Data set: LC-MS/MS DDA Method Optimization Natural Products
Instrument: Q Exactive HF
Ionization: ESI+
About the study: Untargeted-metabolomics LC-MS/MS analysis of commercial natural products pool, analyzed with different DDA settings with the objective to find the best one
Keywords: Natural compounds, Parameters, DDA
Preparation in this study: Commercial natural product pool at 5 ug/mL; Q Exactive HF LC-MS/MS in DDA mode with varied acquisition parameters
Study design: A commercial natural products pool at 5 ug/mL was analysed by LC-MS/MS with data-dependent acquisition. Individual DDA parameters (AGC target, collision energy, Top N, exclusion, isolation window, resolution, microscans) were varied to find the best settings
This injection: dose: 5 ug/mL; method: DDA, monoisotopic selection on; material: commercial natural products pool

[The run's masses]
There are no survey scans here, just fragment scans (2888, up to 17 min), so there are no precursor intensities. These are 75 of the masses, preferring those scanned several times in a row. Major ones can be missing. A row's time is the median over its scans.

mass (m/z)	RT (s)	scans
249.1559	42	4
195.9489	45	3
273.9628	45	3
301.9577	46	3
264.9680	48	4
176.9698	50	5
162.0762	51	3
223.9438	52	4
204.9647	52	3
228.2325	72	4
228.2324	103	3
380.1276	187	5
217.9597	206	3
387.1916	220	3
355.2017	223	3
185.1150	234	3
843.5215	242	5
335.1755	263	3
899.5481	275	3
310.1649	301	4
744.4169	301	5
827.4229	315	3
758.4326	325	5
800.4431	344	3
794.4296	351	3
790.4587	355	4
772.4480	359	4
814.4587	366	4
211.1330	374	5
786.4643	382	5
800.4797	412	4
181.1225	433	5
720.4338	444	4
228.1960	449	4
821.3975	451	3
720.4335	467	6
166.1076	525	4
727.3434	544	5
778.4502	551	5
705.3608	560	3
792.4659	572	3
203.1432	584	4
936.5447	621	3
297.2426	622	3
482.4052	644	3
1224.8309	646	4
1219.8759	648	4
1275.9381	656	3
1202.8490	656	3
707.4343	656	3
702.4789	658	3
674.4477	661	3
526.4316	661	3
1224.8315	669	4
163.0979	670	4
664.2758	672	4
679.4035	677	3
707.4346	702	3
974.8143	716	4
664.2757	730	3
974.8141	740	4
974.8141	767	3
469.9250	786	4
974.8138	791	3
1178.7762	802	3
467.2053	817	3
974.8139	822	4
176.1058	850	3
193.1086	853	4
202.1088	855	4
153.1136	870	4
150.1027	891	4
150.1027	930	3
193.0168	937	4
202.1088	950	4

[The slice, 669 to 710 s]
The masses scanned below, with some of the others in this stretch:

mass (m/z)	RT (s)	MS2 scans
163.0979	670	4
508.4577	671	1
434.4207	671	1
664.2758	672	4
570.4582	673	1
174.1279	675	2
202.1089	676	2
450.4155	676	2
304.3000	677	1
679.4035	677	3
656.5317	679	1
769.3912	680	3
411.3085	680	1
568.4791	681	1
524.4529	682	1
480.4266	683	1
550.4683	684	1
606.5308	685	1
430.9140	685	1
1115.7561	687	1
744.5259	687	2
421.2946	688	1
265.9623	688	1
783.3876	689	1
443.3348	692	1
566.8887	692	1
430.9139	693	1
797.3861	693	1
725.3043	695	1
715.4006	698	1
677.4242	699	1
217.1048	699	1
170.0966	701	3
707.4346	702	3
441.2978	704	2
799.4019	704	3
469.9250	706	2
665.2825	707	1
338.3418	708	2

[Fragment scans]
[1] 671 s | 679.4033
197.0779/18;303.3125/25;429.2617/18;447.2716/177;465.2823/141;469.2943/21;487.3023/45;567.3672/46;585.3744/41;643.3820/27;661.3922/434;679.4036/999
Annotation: Tentatively Monensin B, COC(C(C)C(=O)O)C(C)C1OC2(CCC(C)(C3CCC(C)(C4OC(C5OC(O)(CO)C(C)CC5C)CC4C)O3)O2)CC(O)C1C or a related isomer (C35H60O11, [M+Na]+). Estimated probability 0.52.
Structure candidates for C35H60O11 [M+Na]+, most likely first:
0.43 Monensin B, COC(C(C)C(=O)O)C(C)C1OC2(CCC(C)(C3CCC(C)(C4OC(C5OC(O)(CO)C(C)CC5C)CC4C)O3)O2)CC(O)C1C
0.57 other
Peaks:
197.0779 = C8H14NaO4+
429.2617 = C24H38NaO5+
447.2716 = C24H40NaO6+
465.2823 = C24H42NaO7+
469.2943 = C27H42NaO5+
487.3023 = C27H44NaO6+
661.3922 = C35H58NaO10+
679.4036 = C35H60NaO11+ (precursor)

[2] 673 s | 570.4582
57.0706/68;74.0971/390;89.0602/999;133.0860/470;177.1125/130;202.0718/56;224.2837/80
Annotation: Best ion formula, uncertain: C29H64NO9+. Estimated probability 0.83. Class: Organooxygen compounds.
Peaks:
57.0706 = C4H9+
89.0602 = C4H9O2+
133.0860 = C6H13O3+
177.1125 = C8H17O4+
202.0718 = C8H12NO5+

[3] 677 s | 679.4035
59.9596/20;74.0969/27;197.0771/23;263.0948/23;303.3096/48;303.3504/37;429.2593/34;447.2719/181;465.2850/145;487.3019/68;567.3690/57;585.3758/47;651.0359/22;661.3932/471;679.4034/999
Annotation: Tentatively Monensin B, COC(C(C)C(=O)O)C(C)C1OC2(CCC(C)(C3CCC(C)(C4OC(C5OC(O)(CO)C(C)CC5C)CC4C)O3)O2)CC(O)C1C or a related isomer (C35H60O11, [M+Na]+). Estimated probability 0.52. Class: Fatty Acyls.
Structure candidates for C35H60O11 [M+Na]+, most likely first:
0.43 Monensin B, COC(C(C)C(=O)O)C(C)C1OC2(CCC(C)(C3CCC(C)(C4OC(C5OC(O)(CO)C(C)CC5C)CC4C)O3)O2)CC(O)C1C
0.57 other
Peaks:
447.2719 = C24H40NaO6+
465.2850 = C26H41O7+
585.3758 = C33H54NaO7+
661.3932 = C35H58NaO10+
679.4034 = C35H60NaO11+ (precursor)

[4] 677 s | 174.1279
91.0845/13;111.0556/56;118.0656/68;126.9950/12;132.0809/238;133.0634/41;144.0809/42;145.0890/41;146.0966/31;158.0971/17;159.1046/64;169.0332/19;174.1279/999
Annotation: [M+H]+ of C12H15N, probably 2,2,4-Trimethyl-1,2-dihydroquinoline, CC1=CC(C)(C)Nc2ccccc21. Estimated probability 0.84. Class: Quinolines and derivatives.
Structure candidates for C12H15N [M+H]+, most likely first:
0.84 2,2,4-Trimethyl-1,2-dihydroquinoline, CC1=CC(C)(C)Nc2ccccc21
0.16 other
Peaks:
118.0656 = C8H8N+
132.0809 = C9H10N+
144.0809 = C10H10N+
145.0890 = C10H11N+•
146.0966 = C10H12N+
158.0971 = C11H12N+
159.1046 = C11H13N+•
174.1279 = C12H16N+ (precursor)

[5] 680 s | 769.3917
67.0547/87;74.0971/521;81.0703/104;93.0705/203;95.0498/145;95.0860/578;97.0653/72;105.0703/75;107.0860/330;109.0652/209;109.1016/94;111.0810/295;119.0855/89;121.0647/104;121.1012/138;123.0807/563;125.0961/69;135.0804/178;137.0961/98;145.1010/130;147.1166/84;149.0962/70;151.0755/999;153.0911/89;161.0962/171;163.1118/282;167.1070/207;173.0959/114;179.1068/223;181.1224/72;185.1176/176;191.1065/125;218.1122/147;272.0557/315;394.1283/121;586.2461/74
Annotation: C41H57N2O12+; most likely C41H56N2O12 as [M+H]+. No structure assigned. Estimated probability 0.85.
Structure candidates for C41H56N2O12 [M+H]+, most likely first:
0.29 CCN(CC)C(=O)COc1cc2c(O)c3c(O)c(C)c4c(c13)C(=O)C(C)(OC=CC(OC)C(C)C(O)C(C)C(O)C(C)C(O)C(C)C=CC=C(C)C(=O)N2)O4
0.07 CCCNCc1c2c(O)c3c(O)c(C)c4c(c3c1O)C(=O)C(C)(OC=CC(OC)C(C)C(OC(C)=O)C(C)C(O)C(C)C(O)C(C)C=CC=C(C)C(=O)N2)O4
0.64 other
Peaks:
67.0547 = C5H7+
74.0971 = C4H12N+
81.0703 = C6H9+
93.0705 = C7H9+
95.0498 = C6H7O+
95.0860 = C7H11+
97.0653 = C6H9O+
105.0703 = C8H9+
107.0860 = C8H11+
109.0652 = C7H9O+
109.1016 = C8H13+
111.0810 = C7H11O+
119.0855 = C9H11+
121.0647 = C8H9O+
121.1012 = C9H13+
123.0807 = C8H11O+
125.0961 = C8H13O+
135.0804 = C9H11O+
137.0961 = C9H13O+
145.1010 = C11H13+
147.1166 = C11H15+
149.0962 = C10H13O+
151.0755 = C9H11O2+
153.0911 = C9H13O2+
161.0962 = C11H13O+
163.1118 = C11H15O+
167.1070 = C10H15O2+
173.0959 = C12H13O+
179.1068 = C11H15O2+
181.1224 = C11H17O2+
185.1176 = C10H17O3+
191.1065 = C12H15O2+
272.0557 = C14H10NO5+
394.1283 = C22H20NO6+

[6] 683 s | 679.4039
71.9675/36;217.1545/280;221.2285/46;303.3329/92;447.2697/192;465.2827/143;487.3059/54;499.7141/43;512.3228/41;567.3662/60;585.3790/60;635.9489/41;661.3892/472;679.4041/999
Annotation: Ion formula C35H60NaO11+; adduct and structure open. A better scan would help confirm this.

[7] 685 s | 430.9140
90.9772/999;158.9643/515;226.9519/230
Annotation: Reads as salt cluster ion. Estimated probability 0.84.

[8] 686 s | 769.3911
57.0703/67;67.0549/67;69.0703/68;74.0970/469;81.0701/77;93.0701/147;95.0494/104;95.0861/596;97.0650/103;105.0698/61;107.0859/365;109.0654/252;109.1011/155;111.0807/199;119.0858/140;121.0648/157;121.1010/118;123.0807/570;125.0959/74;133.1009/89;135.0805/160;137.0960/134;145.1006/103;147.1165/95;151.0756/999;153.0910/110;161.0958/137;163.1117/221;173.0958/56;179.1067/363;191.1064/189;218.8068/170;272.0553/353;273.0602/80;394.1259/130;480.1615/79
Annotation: C41H57N2O12+; most likely C41H56N2O12 as [M+H]+. No structure assigned. Estimated probability 0.86.
Structure candidates for C41H56N2O12 [M+H]+, most likely first:
0.29 CCN(CC)C(=O)COc1cc2c(O)c3c(O)c(C)c4c(c13)C(=O)C(C)(OC=CC(OC)C(C)C(O)C(C)C(O)C(C)C(O)C(C)C=CC=C(C)C(=O)N2)O4
0.07 CCCNCc1c2c(O)c3c(O)c(C)c4c(c3c1O)C(=O)C(C)(OC=CC(OC)C(C)C(OC(C)=O)C(C)C(O)C(C)C(O)C(C)C=CC=C(C)C(=O)N2)O4
0.64 other
Peaks:
57.0703 = C4H9+
67.0549 = C5H7+
69.0703 = C5H9+
74.0970 = C4H12N+
81.0701 = C6H9+
93.0701 = C7H9+
95.0494 = C6H7O+
95.0861 = C7H11+
97.0650 = C6H9O+
105.0698 = C8H9+
107.0859 = C8H11+
109.0654 = C7H9O+
109.1011 = C8H13+
111.0807 = C7H11O+
119.0858 = C9H11+
121.0648 = C8H9O+
121.1010 = C9H13+
123.0807 = C8H11O+
125.0959 = C8H13O+
133.1009 = C10H13+
135.0805 = C9H11O+
137.0960 = C9H13O+
145.1006 = C11H13+
147.1165 = C11H15+
151.0756 = C9H11O2+
153.0910 = C9H13O2+
161.0958 = C11H13O+
163.1117 = C11H15O+
173.0958 = C12H13O+
179.1067 = C11H15O2+
191.1064 = C12H15O2+
272.0553 = C14H10NO5+
394.1259 = C19H22O9+•

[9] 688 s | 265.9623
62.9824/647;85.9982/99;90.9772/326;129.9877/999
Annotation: Reads as inorganic or metal-containing ion. Estimated probability 0.80.

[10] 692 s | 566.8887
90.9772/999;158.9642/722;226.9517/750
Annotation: Reads as salt cluster ion. Estimated probability 0.80.

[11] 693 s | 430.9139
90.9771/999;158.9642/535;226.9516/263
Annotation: Reads as salt cluster ion. Estimated probability 0.84.

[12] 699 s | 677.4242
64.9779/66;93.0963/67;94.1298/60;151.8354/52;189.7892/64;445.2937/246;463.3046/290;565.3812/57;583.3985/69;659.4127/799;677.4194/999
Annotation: Candidate ion formulas, none certain: C36H62NaO10+, score 0.73. The first would be C36H62O10 as [M+Na]+. Assuming C36H62NaO10+: fragment formulas: 659.4127 C36H60NaO9+, 463.3046 C25H44NaO6+, 445.2937 C25H42NaO5+.

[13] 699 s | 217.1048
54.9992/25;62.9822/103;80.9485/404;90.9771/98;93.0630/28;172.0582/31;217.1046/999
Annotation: Reads as inorganic or metal-containing ion. A better scan would help confirm this. Estimated probability 0.78.

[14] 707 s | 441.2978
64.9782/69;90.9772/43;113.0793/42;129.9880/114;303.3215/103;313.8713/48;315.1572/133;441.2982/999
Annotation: Ion formula C26H42NaO4+; adduct and structure open. A better scan would help confirm this.

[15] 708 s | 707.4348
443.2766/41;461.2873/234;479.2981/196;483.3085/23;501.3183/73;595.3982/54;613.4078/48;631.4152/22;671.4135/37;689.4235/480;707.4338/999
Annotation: C37H64NaO11+; most likely C37H64O11 as [M+Na]+. No structure assigned. Estimated probability 1.00.
Structure candidates for C37H64O11 [M+Na]+, most likely first:
0.24 CCC(C(=O)O)C(OC)C(C)C1OC2(CCC(C)(C3CCC(CC)(C4OC(C5OC(O)(CO)C(C)CC5C)CC4C)O3)O2)CC(O)C1C
0.06 CCC1(C2OC(C3OC(O)(CO)C(C)CC3C)CC2C)CCC(C2(C)CCC3(CC(O)C(C)C(C(C)C(CCCC(=O)O)OC)O3)O2)O1
0.06 CCC1(C2OC(C3OC(O)(CO)C(C)CC3C)CC2C)CCC(C2(C)CCC3(CC(O)C(C)C(C(C)C(OC)C(C)C(=O)OC)O3)O2)O1
0.05 CCC1(C2CCC(CC)(C3OC(C4OC(O)(CO)C(C)CC4C)CC3C)O2)CCC2(CC(O)C(C)C(C(C)C(OC)C(C)C(=O)O)O2)O1
0.04 Kijimicin, CCC(O)C1(C)CC(C)C(O)(C2CC(C)C(C3(C)CCC(C4CCC5(O4)OC(C(C)C(OC)C(C)C(=O)O)C(C)C(OC)C5C)O3)O2)O1
0.55 other
Peaks:
443.2766 = C25H40NaO5+
461.2873 = C25H42NaO6+
479.2981 = C25H44NaO7+
483.3085 = C28H44NaO5+
501.3183 = C28H46NaO6+
613.4078 = C35H58NaO7+
689.4235 = C37H62NaO10+
707.4338 = C37H64NaO11+ (precursor)

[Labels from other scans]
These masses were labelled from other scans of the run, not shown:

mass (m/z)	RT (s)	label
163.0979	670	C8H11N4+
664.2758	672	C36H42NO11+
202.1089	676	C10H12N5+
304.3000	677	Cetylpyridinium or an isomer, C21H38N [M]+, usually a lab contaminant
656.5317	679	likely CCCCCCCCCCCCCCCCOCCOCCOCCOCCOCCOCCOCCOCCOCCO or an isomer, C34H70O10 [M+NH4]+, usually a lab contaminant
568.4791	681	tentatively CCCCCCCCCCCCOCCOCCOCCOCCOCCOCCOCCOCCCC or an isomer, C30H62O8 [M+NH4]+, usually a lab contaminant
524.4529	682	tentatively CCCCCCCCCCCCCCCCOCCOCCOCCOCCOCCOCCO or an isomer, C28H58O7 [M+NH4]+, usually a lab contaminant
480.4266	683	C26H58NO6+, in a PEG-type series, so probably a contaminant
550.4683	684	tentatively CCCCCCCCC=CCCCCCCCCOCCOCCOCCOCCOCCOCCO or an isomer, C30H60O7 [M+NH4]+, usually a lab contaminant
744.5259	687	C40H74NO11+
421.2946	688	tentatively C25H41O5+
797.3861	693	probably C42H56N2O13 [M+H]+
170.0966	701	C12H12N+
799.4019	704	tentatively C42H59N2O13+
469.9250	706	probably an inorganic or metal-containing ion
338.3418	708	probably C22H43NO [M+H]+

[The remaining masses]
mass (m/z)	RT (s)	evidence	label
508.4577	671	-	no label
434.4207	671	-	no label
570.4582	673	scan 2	tentatively C29H64NO9+, in a PEG-type series, so probably a contaminant
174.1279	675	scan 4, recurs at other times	likely 2,2,4-Trimethyl-1,2-dihydroquinoline, C12H15N [M+H]+, usually a lab contaminant (perhaps background, or a peak's tail)
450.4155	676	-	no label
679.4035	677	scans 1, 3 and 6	tentatively Monensin B or an isomer, C35H60O11 [M+Na]+
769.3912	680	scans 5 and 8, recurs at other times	probably C41H56N2O12 [M+H]+ (perhaps background, or a peak's tail)
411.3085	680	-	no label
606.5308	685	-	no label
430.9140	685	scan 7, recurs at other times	probably a salt cluster ion (perhaps background, or a peak's tail)
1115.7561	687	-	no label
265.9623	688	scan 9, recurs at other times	probably an inorganic or metal-containing ion (perhaps background, or a peak's tail)
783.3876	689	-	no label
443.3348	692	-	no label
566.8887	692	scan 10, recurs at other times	probably a salt cluster ion (perhaps background, or a peak's tail)
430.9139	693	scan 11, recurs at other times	probably a salt cluster ion (perhaps background, or a peak's tail)
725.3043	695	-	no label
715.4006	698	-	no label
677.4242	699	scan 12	no label
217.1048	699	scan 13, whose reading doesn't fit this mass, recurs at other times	no label (perhaps background, or a peak's tail)
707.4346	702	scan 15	probably C37H64O11 [M+Na]+
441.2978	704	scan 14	probably C26H42NaO4+
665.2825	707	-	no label